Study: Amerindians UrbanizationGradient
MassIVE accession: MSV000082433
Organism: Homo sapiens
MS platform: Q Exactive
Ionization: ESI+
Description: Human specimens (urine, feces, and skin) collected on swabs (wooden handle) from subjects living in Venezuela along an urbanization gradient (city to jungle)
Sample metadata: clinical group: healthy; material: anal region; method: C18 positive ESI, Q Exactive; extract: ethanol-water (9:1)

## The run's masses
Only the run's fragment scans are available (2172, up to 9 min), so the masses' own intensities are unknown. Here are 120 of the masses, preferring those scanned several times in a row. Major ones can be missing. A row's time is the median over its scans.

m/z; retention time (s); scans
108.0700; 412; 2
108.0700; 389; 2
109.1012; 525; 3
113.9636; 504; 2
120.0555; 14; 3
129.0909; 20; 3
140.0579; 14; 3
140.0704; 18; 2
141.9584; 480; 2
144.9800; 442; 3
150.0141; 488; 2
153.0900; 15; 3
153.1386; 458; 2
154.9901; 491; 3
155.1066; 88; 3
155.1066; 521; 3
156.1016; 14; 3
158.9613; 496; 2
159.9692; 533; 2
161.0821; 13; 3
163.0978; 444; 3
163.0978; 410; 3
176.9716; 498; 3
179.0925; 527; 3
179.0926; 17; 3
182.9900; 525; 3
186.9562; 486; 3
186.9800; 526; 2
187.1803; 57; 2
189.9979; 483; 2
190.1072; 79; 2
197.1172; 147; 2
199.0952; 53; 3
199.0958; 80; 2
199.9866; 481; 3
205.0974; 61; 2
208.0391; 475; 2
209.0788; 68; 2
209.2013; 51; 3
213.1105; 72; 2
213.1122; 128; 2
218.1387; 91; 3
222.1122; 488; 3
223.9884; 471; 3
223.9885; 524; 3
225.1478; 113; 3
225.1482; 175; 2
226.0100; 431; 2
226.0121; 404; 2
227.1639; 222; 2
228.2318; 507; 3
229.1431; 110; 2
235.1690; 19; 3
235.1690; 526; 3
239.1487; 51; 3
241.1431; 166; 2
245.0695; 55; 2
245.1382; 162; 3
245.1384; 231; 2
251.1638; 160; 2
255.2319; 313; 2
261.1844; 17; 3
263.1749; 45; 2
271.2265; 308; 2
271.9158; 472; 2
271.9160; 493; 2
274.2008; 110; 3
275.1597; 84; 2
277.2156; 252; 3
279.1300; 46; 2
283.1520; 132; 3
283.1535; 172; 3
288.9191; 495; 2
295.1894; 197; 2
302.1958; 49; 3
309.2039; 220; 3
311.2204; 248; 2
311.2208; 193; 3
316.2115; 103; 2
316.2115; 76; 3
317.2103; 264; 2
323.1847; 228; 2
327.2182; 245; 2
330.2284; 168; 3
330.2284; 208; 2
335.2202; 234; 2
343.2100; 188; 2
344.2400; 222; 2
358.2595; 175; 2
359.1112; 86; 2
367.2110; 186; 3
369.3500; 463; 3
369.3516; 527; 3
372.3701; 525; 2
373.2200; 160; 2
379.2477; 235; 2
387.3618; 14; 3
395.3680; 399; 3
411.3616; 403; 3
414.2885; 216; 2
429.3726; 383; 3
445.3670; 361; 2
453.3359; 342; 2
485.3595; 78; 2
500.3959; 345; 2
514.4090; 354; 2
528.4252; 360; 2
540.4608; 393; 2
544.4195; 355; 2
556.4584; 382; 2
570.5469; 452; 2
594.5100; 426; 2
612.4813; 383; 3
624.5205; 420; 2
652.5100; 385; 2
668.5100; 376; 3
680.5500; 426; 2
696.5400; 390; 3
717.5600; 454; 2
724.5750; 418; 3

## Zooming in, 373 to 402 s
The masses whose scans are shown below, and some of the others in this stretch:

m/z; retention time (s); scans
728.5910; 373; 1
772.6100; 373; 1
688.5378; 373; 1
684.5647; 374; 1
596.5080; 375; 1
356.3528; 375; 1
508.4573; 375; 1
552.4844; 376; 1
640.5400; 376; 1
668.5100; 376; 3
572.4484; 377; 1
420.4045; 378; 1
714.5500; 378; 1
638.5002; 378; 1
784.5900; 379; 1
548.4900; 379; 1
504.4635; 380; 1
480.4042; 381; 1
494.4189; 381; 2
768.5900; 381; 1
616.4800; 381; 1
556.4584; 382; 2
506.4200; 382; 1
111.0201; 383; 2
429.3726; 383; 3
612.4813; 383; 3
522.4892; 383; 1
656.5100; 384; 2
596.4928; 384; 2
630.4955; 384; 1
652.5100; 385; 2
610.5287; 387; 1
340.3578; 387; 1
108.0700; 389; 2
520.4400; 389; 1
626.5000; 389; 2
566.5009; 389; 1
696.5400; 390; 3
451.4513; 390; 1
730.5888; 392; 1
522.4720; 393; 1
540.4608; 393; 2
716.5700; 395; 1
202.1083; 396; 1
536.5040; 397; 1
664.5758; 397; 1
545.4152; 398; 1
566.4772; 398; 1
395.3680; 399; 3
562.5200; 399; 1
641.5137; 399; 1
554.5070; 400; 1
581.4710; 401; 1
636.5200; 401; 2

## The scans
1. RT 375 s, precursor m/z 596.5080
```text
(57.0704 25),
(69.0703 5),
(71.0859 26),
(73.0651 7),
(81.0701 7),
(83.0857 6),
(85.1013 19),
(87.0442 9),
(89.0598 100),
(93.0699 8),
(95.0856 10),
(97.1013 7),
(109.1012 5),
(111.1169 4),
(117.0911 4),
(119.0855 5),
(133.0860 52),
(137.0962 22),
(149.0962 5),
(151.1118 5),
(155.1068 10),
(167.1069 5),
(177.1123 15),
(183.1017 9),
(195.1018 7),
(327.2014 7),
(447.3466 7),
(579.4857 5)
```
Ion C32H70NO8+, likely [M+NH4]+ of C32H66O8; structure open. Likely class: Organooxygen compounds.
Peak formulas, by exact mass:
579.4857 C32H67O8+ loss of NH3
327.2014 C14H31O8+
195.1018 C11H15O3+
183.1017 C10H15O3+
167.1069 C10H15O2+
155.1068 C9H15O2+
151.1118 C10H15O+
149.0962 C10H13O+
137.0962 C9H13O+
119.0855 C9H11+
117.0911 C6H13O2+
111.1169 C8H15+
109.1012 C8H13+
97.1013 C7H13+
95.0856 C7H11+
93.0699 C7H9+
87.0442 C4H7O2+
85.1013 C6H13+
83.0857 C6H11+
81.0701 C6H9+
73.0651 C4H9O+
71.0859 C5H11+
69.0703 C5H9+
57.0704 C4H9+
Chance of each structure for C32H66O8 [M+NH4]+:
51% CCCCCCCCCCCCCCCCCCOCCOCCOCCOCCOCCOCCOCCO
49% something else

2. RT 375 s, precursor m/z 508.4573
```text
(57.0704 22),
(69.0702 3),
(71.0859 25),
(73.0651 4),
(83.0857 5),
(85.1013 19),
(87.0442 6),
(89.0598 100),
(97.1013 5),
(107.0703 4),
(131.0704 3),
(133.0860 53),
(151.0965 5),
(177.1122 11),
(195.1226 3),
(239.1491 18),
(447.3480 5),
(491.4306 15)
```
Ion C28H62NO6+, likely [M+NH4]+ of C28H58O6; structure open. Likely class: Organooxygen compounds.
Peak formulas, by exact mass:
491.4306 C28H59O6+ loss of NH3
239.1491 C10H23O6+
151.0965 C6H15O4+
97.1013 C7H13+
87.0442 C4H7O2+
85.1013 C6H13+
83.0857 C6H11+
73.0651 C4H9O+
71.0859 C5H11+
57.0704 C4H9+
Chance of each structure for C28H58O6 [M+NH4]+:
49% 2-[2-[2-[2-(2-octadecoxyethoxy)ethoxy]ethoxy]ethoxy]ethanol, CCCCCCCCCCCCCCCCCCOCCOCCOCCOCCOCCO
51% something else

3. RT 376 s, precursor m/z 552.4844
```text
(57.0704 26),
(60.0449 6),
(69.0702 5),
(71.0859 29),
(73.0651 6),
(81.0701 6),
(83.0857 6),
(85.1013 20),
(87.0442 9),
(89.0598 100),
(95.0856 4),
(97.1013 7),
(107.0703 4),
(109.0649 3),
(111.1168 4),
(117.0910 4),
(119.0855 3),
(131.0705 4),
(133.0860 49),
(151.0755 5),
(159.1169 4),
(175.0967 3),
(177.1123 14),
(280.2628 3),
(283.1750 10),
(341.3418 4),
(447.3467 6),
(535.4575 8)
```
Ion C30H66NO7+, likely [M+NH4]+ of C30H62O7; structure open.
Peak formulas, by exact mass:
535.4575 C30H63O7+ loss of NH3
283.1750 C12H27O7+
151.0755 C9H11O2+
131.0705 C6H11O3+
111.1168 C8H15+
97.1013 C7H13+
87.0442 C4H7O2+
85.1013 C6H13+
83.0857 C6H11+
81.0701 C6H9+
73.0651 C4H9O+
71.0859 C5H11+
69.0702 C5H9+
57.0704 C4H9+
Chance of each structure for C30H62O7 [M+NH4]+:
38% CCCCCCCCCCCCCCCCCCOCCOCCOCCOCCOCCOCCO
62% something else

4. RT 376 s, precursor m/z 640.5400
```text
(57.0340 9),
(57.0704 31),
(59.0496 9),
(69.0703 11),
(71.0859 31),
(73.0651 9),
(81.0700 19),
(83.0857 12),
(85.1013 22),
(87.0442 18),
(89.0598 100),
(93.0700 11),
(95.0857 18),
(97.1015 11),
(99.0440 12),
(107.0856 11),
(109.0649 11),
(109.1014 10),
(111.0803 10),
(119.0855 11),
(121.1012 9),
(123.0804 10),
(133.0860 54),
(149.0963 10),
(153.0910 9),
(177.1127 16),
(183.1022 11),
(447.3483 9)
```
[M+NH4]+ of C34H70O9; a weak lead is CCCCCCCCCCCCCCCCCCOCCOCCOCCOCCOCCOCCOCCOCCO or something close to it. Likely class: Organooxygen compounds.
Peak formulas, by exact mass:
183.1022 C10H15O3+
153.0910 C9H13O2+
149.0963 C10H13O+
123.0804 C8H11O+
119.0855 C9H11+
111.0803 C7H11O+
109.1014 C8H13+
109.0649 C7H9O+
107.0856 C8H11+
99.0440 C5H7O2+
97.1015 C7H13+
95.0857 C7H11+
93.0700 C7H9+
87.0442 C4H7O2+
85.1013 C6H13+
83.0857 C6H11+
81.0700 C6H9+
73.0651 C4H9O+
71.0859 C5H11+
69.0703 C5H9+
59.0496 C3H7O+
57.0704 C4H9+
57.0340 C3H5O+

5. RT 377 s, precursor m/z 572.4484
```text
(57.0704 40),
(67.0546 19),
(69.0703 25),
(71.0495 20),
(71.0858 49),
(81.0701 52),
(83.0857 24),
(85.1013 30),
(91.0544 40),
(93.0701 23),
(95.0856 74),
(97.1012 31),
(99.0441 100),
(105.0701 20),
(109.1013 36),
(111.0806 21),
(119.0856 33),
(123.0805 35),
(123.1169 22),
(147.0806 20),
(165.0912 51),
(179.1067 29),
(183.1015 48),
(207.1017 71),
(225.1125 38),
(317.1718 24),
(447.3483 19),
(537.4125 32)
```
Tentative composition C32H62NO7+.
Peak formulas, by exact mass:
537.4125 C32H57O6+ loss of H2O + NH3
225.1125 C12H17O4+
207.1017 C12H15O3+
183.1015 C10H15O3+
179.1067 C11H15O2+
165.0912 C10H13O2+
147.0806 C10H11O+
123.1169 C9H15+
123.0805 C8H11O+
119.0856 C9H11+
111.0806 C7H11O+
109.1013 C8H13+
105.0701 C8H9+
99.0441 C5H7O2+
97.1012 C7H13+
95.0856 C7H11+
93.0701 C7H9+
91.0544 C7H7+
85.1013 C6H13+
83.0857 C6H11+
81.0701 C6H9+
71.0858 C5H11+
71.0495 C4H7O+
69.0703 C5H9+
67.0546 C5H7+
57.0704 C4H9+

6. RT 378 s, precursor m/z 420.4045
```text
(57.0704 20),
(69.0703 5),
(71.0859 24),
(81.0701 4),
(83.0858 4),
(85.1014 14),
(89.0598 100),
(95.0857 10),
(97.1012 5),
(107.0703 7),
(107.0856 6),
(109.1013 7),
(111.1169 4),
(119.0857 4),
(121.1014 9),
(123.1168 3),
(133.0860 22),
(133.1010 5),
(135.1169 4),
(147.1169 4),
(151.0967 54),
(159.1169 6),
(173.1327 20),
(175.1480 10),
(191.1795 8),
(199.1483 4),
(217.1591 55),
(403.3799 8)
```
Ion C24H54NO4+, likely [M+NH4]+ of C24H50O4; structure open. Likely class: Organooxygen compounds.
Peak formulas, by exact mass:
403.3799 C24H51O4+ loss of NH3
191.1795 C14H23+
175.1480 C13H19+
151.0967 C6H15O4+
135.1169 C10H15+
111.1169 C8H15+
109.1013 C8H13+
107.0856 C8H11+
107.0703 C4H11O3+
97.1012 C7H13+
95.0857 C7H11+
85.1014 C6H13+
83.0858 C6H11+
81.0701 C6H9+
71.0859 C5H11+
69.0703 C5H9+
57.0704 C4H9+
Chance of each structure for C24H50O4 [M+NH4]+:
43% 2-[2-(2-octadecoxyethoxy)ethoxy]ethanol, CCCCCCCCCCCCCCCCCCOCCOCCOCCO
57% something else

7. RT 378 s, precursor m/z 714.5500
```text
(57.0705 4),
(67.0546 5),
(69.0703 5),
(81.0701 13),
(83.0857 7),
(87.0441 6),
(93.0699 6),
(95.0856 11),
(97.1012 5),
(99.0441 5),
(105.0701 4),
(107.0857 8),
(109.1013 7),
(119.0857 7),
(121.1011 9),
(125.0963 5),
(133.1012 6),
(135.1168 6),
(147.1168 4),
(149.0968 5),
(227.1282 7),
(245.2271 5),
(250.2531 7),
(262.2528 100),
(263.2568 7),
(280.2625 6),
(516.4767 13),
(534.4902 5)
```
Tentatively the lipid HexCer 34:2;O3 (C40H75NO9, [M+H]+).
Peak formulas, by exact mass:
534.4902 C34H64NO3+ loss of C6H12O6
516.4767 C34H62NO2+ loss of C6H14O7
280.2625 C18H34NO+
262.2528 C18H32N+
250.2531 C17H32N+
245.2271 C18H29+
227.1282 C12H19O4+
149.0968 C10H13O+
147.1168 C11H15+
135.1168 C10H15+
119.0857 C9H11+
109.1013 C8H13+
107.0857 C8H11+
105.0701 C8H9+
99.0441 C5H7O2+
97.1012 C7H13+
95.0856 C7H11+
93.0699 C7H9+
87.0441 C4H7O2+
83.0857 C6H11+
81.0701 C6H9+
69.0703 C5H9+
67.0546 C5H7+
57.0705 C4H9+

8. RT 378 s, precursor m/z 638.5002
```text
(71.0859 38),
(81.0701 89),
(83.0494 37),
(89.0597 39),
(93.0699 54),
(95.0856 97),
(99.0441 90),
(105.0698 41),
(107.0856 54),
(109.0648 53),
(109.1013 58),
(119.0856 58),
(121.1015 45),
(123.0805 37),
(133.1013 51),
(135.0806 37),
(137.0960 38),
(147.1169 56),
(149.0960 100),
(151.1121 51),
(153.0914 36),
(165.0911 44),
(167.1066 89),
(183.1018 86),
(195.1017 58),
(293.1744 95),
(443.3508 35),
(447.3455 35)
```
Tentative composition C37H68NO7+.
Peak formulas, by exact mass:
447.3455 C28H47O4+ loss of C9H21NO3
293.1744 C17H25O4+
195.1017 C11H15O3+
183.1018 C10H15O3+
167.1066 C10H15O2+
165.0911 C10H13O2+
153.0914 C9H13O2+
151.1121 C10H15O+
149.0960 C10H13O+
147.1169 C11H15+
137.0960 C9H13O+
135.0806 C9H11O+
123.0805 C8H11O+
119.0856 C9H11+
109.1013 C8H13+
109.0648 C7H9O+
107.0856 C8H11+
105.0698 C8H9+
99.0441 C5H7O2+
95.0856 C7H11+
93.0699 C7H9+
83.0494 C5H7O+
81.0701 C6H9+
71.0859 C5H11+

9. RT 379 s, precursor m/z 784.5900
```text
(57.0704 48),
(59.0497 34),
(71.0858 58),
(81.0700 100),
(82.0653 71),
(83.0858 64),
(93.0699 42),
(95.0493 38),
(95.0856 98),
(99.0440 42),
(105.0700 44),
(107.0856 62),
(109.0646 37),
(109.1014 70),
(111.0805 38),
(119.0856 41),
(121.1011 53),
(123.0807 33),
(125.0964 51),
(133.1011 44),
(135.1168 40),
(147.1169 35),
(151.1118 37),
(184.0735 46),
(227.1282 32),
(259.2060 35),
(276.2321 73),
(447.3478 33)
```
Tentative composition C44H83NO8P+. This ion alone may not settle the call.
Peak formulas, by exact mass:
447.3478 C28H47O4+
276.2321 C18H30NO+
259.2060 C18H27O+
227.1282 C12H19O4+
184.0735 C5H15NO4P+
151.1118 C10H15O+
147.1169 C11H15+
135.1168 C10H15+
123.0807 C8H11O+
119.0856 C9H11+
111.0805 C7H11O+
109.1014 C8H13+
109.0646 C7H9O+
107.0856 C8H11+
105.0700 C8H9+
99.0440 C5H7O2+
95.0856 C7H11+
95.0493 C6H7O+
93.0699 C7H9+
83.0858 C6H11+
82.0653 C5H8N+
81.0700 C6H9+
71.0858 C5H11+
59.0497 C3H7O+
57.0704 C4H9+

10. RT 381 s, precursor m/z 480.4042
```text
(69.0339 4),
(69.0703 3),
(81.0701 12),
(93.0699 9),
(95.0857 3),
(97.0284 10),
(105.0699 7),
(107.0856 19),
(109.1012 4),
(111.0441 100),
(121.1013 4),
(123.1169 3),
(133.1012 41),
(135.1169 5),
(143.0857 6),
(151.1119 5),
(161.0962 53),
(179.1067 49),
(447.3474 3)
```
Ion C29H54NO4+, likely [M+NH4]+ of C29H50O4; structure open.
Peak formulas, by exact mass:
179.1067 C11H15O2+
161.0962 C11H13O+
151.1119 C10H15O+
143.0857 C11H11+
135.1169 C10H15+
111.0441 C6H7O2+
107.0856 C8H11+
105.0699 C8H9+
97.0284 C5H5O2+
93.0699 C7H9+
81.0701 C6H9+
69.0339 C4H5O+

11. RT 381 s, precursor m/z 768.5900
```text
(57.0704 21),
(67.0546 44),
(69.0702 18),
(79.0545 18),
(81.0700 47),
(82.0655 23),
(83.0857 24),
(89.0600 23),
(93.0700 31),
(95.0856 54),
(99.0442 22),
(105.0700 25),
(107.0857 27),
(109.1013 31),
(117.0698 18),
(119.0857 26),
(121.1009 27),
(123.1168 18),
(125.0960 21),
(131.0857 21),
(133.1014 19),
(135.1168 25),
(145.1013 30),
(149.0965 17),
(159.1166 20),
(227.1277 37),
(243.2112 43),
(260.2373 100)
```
Tentative composition C44H83NO7P+. This ion alone may not settle the call.
Peak formulas, by exact mass:
260.2373 C18H30N+
243.2112 C18H27+
227.1277 C12H19O4+
159.1166 C12H15+
149.0965 C10H13O+
145.1013 C11H13+
135.1168 C10H15+
131.0857 C10H11+
123.1168 C9H15+
119.0857 C9H11+
117.0698 C9H9+
109.1013 C8H13+
107.0857 C8H11+
105.0700 C8H9+
99.0442 C5H7O2+
95.0856 C7H11+
93.0700 C7H9+
83.0857 C6H11+
82.0655 C5H8N+
81.0700 C6H9+
79.0545 C6H7+
69.0702 C5H9+
67.0546 C5H7+
57.0704 C4H9+

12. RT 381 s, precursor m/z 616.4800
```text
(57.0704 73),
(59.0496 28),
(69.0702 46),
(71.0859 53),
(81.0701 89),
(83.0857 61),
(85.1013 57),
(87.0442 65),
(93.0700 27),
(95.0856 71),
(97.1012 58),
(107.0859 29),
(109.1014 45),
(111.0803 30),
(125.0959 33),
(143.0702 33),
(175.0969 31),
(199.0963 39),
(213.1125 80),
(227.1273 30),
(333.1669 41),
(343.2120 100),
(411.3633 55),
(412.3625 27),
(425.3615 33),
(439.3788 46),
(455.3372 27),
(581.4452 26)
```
Tentative composition C34H66NO8+.
Peak formulas, by exact mass:
455.3372 C26H47O6+ loss of C8H19NO2
439.3788 C27H51O4+ loss of C7H15NO4
425.3615 C26H49O4+ loss of C8H17NO4
343.2120 C18H31O6+
227.1273 C12H19O4+
213.1125 C11H17O4+
199.0963 C10H15O4+
175.0969 C8H15O4+
143.0702 C7H11O3+
111.0803 C7H11O+
109.1014 C8H13+
107.0859 C8H11+
97.1012 C7H13+
95.0856 C7H11+
93.0700 C7H9+
87.0442 C4H7O2+
85.1013 C6H13+
83.0857 C6H11+
81.0701 C6H9+
71.0859 C5H11+
69.0702 C5H9+
59.0496 C3H7O+
57.0704 C4H9+

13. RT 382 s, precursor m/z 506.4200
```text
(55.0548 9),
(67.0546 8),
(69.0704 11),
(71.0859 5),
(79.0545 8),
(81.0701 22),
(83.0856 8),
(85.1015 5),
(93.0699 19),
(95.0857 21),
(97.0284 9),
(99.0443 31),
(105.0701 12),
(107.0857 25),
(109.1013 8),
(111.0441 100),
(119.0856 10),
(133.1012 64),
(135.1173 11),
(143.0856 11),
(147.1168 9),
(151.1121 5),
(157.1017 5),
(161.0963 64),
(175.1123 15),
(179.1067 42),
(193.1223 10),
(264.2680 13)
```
Tentative composition C31H56NO4+.
Peak formulas, by exact mass:
264.2680 C18H34N+
193.1223 C12H17O2+
179.1067 C11H15O2+
175.1123 C12H15O+
161.0963 C11H13O+
157.1017 C12H13+
151.1121 C10H15O+
147.1168 C11H15+
143.0856 C11H11+
135.1173 C10H15+
119.0856 C9H11+
111.0441 C6H7O2+
109.1013 C8H13+
107.0857 C8H11+
105.0701 C8H9+
99.0443 C5H7O2+
97.0284 C5H5O2+
95.0857 C7H11+
93.0699 C7H9+
85.1015 C6H13+
83.0856 C6H11+
81.0701 C6H9+
79.0545 C6H7+
71.0859 C5H11+
69.0704 C5H9+
67.0546 C5H7+
55.0548 C4H7+

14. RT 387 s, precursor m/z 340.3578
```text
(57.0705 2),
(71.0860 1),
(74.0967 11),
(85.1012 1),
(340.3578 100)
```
Ion C22H46NO+, likely [M+H]+ of C22H45NO; structure open. Likely class: Fatty Acyls.
Peak formulas, by exact mass:
340.3578 precursor
85.1012 C6H13+
74.0967 C4H12N+
71.0860 C5H11+
57.0705 C4H9+
Chance of each structure for C22H45NO [M+H]+:
49% N,N-diethyloctadecanamide, CCCCCCCCCCCCCCCCCC(=O)N(CC)CC
51% something else

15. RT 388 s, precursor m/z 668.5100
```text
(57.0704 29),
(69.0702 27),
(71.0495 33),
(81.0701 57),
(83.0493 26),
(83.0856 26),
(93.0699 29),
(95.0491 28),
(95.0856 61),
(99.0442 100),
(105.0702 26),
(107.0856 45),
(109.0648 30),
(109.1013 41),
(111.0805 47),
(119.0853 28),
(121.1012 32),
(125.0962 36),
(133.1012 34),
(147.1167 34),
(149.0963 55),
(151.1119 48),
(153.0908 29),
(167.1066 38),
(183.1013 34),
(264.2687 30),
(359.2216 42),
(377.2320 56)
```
Lipid: HexCer 18:1;O2/14:2 (C38H69NO8, [M+H]+).
Peak formulas, by exact mass:
359.2216 C22H31O4+
264.2687 C18H34N+
183.1013 C10H15O3+
167.1066 C10H15O2+
153.0908 C9H13O2+
151.1119 C10H15O+
149.0963 C10H13O+
147.1167 C11H15+
119.0853 C9H11+
111.0805 C7H11O+
109.1013 C8H13+
109.0648 C7H9O+
107.0856 C8H11+
105.0702 C8H9+
99.0442 C5H7O2+
95.0856 C7H11+
95.0491 C6H7O+
93.0699 C7H9+
83.0856 C6H11+
83.0493 C5H7O+
81.0701 C6H9+
71.0495 C4H7O+
69.0702 C5H9+
57.0704 C4H9+

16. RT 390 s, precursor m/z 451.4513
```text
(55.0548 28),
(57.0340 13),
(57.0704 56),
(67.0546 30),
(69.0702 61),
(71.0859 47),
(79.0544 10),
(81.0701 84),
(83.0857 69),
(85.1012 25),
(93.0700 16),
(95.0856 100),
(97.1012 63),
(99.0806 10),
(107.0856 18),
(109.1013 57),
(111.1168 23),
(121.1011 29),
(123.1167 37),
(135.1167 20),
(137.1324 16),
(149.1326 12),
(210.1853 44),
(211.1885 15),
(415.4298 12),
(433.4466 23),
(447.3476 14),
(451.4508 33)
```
Tentative composition C30H59O2+.
Peak formulas, by exact mass:
451.4508 precursor
415.4298 C30H55+ loss of 2 H2O
149.1326 C11H17+
137.1324 C10H17+
135.1167 C10H15+
123.1167 C9H15+
111.1168 C8H15+
109.1013 C8H13+
107.0856 C8H11+
99.0806 C6H11O+
97.1012 C7H13+
95.0856 C7H11+
93.0700 C7H9+
85.1012 C6H13+
83.0857 C6H11+
81.0701 C6H9+
79.0544 C6H7+
71.0859 C5H11+
69.0702 C5H9+
67.0546 C5H7+
57.0704 C4H9+
57.0340 C3H5O+
55.0548 C4H7+

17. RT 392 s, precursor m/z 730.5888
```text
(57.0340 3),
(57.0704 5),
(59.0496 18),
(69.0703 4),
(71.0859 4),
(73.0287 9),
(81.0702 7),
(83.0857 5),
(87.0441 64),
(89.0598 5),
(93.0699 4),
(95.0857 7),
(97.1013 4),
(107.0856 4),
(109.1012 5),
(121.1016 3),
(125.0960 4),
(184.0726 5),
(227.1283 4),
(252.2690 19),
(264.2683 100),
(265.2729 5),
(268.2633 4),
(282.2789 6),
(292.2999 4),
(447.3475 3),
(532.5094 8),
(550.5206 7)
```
Candidate ion formulas, none certain: C45H81NO4P+, score 0.13. Low-mass fragments fit 109.1012 C8H13+, 95.0857 C7H11+, 87.0441 C4H7O2+, 83.0857 C6H11+, 81.0702 C6H9+, 73.0287 C3H5O2+, 59.0496 C3H7O+, 57.0704 C4H9+.

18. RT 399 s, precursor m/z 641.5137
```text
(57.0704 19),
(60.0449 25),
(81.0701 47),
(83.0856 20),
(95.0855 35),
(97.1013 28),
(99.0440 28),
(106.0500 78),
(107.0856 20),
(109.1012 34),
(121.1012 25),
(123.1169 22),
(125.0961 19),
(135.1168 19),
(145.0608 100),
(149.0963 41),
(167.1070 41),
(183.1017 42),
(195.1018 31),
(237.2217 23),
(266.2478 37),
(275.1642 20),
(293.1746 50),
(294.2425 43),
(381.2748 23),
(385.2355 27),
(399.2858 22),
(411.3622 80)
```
[M+H]+ of C36H68N2O7; a weak lead is Topostin D (D640), CCCCCCCCCCCCCC(CC(=O)NCC(=O)NC(CO)C(=O)O)OC(=O)CCCCCCCCCCCC(C)C or something close to it. Likely class: Carboxylic acids and derivatives.
Peak formulas, by exact mass:
399.2858 C21H39N2O5+
385.2355 C19H33N2O6+
381.2748 C21H37N2O4+
294.2425 C18H32NO2+
293.1746 C17H25O4+
275.1642 C17H23O3+
266.2478 C17H32NO+
237.2217 C16H29O+
195.1018 C11H15O3+
183.1017 C10H15O3+
167.1070 C10H15O2+
149.0963 C10H13O+
145.0608 C5H9N2O3+
135.1168 C10H15+
123.1169 C9H15+
109.1012 C8H13+
107.0856 C8H11+
106.0500 C3H8NO3+
99.0440 C5H7O2+
97.1013 C7H13+
95.0855 C7H11+
83.0856 C6H11+
81.0701 C6H9+
60.0449 C2H6NO+
57.0704 C4H9+

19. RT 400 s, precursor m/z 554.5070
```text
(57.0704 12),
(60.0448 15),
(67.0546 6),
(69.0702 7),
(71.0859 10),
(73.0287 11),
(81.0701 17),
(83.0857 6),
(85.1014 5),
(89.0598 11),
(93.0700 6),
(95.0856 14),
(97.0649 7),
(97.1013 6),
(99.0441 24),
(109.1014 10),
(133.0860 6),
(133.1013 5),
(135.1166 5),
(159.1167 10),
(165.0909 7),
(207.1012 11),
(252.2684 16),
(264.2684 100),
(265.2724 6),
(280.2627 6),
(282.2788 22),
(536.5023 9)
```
Low-mass fragments fit 159.1167 C12H15+, 135.1166 C10H15+, 109.1014 C8H13+, 97.1013 C7H13+, 95.0856 C7H11+, 93.0700 C7H9+, 89.0598 C4H9O2+, 85.1014 C6H13+, 83.0857 C6H11+, 81.0701 C6H9+, 73.0287 C3H5O2+, 71.0859 C5H11+, 69.0702 C5H9+, 67.0546 C5H7+, 60.0448 C2H6NO+, 57.0704 C4H9+.

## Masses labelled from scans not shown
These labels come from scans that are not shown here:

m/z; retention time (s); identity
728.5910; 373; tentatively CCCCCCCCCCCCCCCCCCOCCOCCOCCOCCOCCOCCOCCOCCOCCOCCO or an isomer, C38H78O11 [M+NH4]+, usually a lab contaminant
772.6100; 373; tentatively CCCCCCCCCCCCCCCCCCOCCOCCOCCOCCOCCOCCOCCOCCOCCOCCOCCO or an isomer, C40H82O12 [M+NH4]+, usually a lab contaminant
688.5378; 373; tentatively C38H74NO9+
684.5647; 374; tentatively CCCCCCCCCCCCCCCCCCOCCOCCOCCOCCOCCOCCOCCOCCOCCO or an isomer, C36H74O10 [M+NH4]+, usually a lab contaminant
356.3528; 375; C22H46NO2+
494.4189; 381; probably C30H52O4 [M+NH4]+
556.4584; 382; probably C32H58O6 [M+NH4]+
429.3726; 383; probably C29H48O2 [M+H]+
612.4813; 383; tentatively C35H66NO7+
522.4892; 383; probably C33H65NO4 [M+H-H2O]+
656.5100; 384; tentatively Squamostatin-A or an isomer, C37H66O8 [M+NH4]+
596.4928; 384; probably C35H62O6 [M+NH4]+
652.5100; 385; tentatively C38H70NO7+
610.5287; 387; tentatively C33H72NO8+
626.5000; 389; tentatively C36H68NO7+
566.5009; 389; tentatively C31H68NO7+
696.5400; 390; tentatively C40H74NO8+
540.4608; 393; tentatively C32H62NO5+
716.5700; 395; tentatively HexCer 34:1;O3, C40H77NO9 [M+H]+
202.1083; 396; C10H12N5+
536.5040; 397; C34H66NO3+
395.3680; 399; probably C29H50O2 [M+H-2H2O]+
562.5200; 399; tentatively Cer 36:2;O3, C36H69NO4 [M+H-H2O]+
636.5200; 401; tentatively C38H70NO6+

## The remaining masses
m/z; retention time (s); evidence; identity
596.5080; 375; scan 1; probably C32H66O8 [M+NH4]+
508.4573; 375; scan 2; probably C28H58O6 [M+NH4]+
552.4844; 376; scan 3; probably C30H62O7 [M+NH4]+
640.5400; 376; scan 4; tentatively CCCCCCCCCCCCCCCCCCOCCOCCOCCOCCOCCOCCOCCOCCO or an isomer, C34H70O9 [M+NH4]+, usually a lab contaminant
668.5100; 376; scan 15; HexCer 18:1;O2/14:2, C38H69NO8 [M+H]+
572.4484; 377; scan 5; tentatively C32H62NO7+
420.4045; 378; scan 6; probably C24H50O4 [M+NH4]+
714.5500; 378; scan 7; tentatively HexCer 34:2;O3, C40H75NO9 [M+H]+
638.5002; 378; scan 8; tentatively C37H68NO7+
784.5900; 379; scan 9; tentatively C44H83NO8P+
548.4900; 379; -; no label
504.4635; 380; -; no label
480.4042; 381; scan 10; probably C29H50O4 [M+NH4]+
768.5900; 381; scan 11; tentatively C44H83NO7P+
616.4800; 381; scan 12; tentatively C34H66NO8+
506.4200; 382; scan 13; tentatively C31H56NO4+
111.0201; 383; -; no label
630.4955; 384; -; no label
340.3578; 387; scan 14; probably C22H45NO [M+H]+
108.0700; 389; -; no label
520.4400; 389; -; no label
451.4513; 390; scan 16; tentatively C30H59O2+
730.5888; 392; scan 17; no label
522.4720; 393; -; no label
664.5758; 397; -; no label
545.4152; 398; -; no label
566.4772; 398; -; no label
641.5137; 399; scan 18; tentatively Topostin D (D640) or an isomer, C36H68N2O7 [M+H]+
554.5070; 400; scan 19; no label
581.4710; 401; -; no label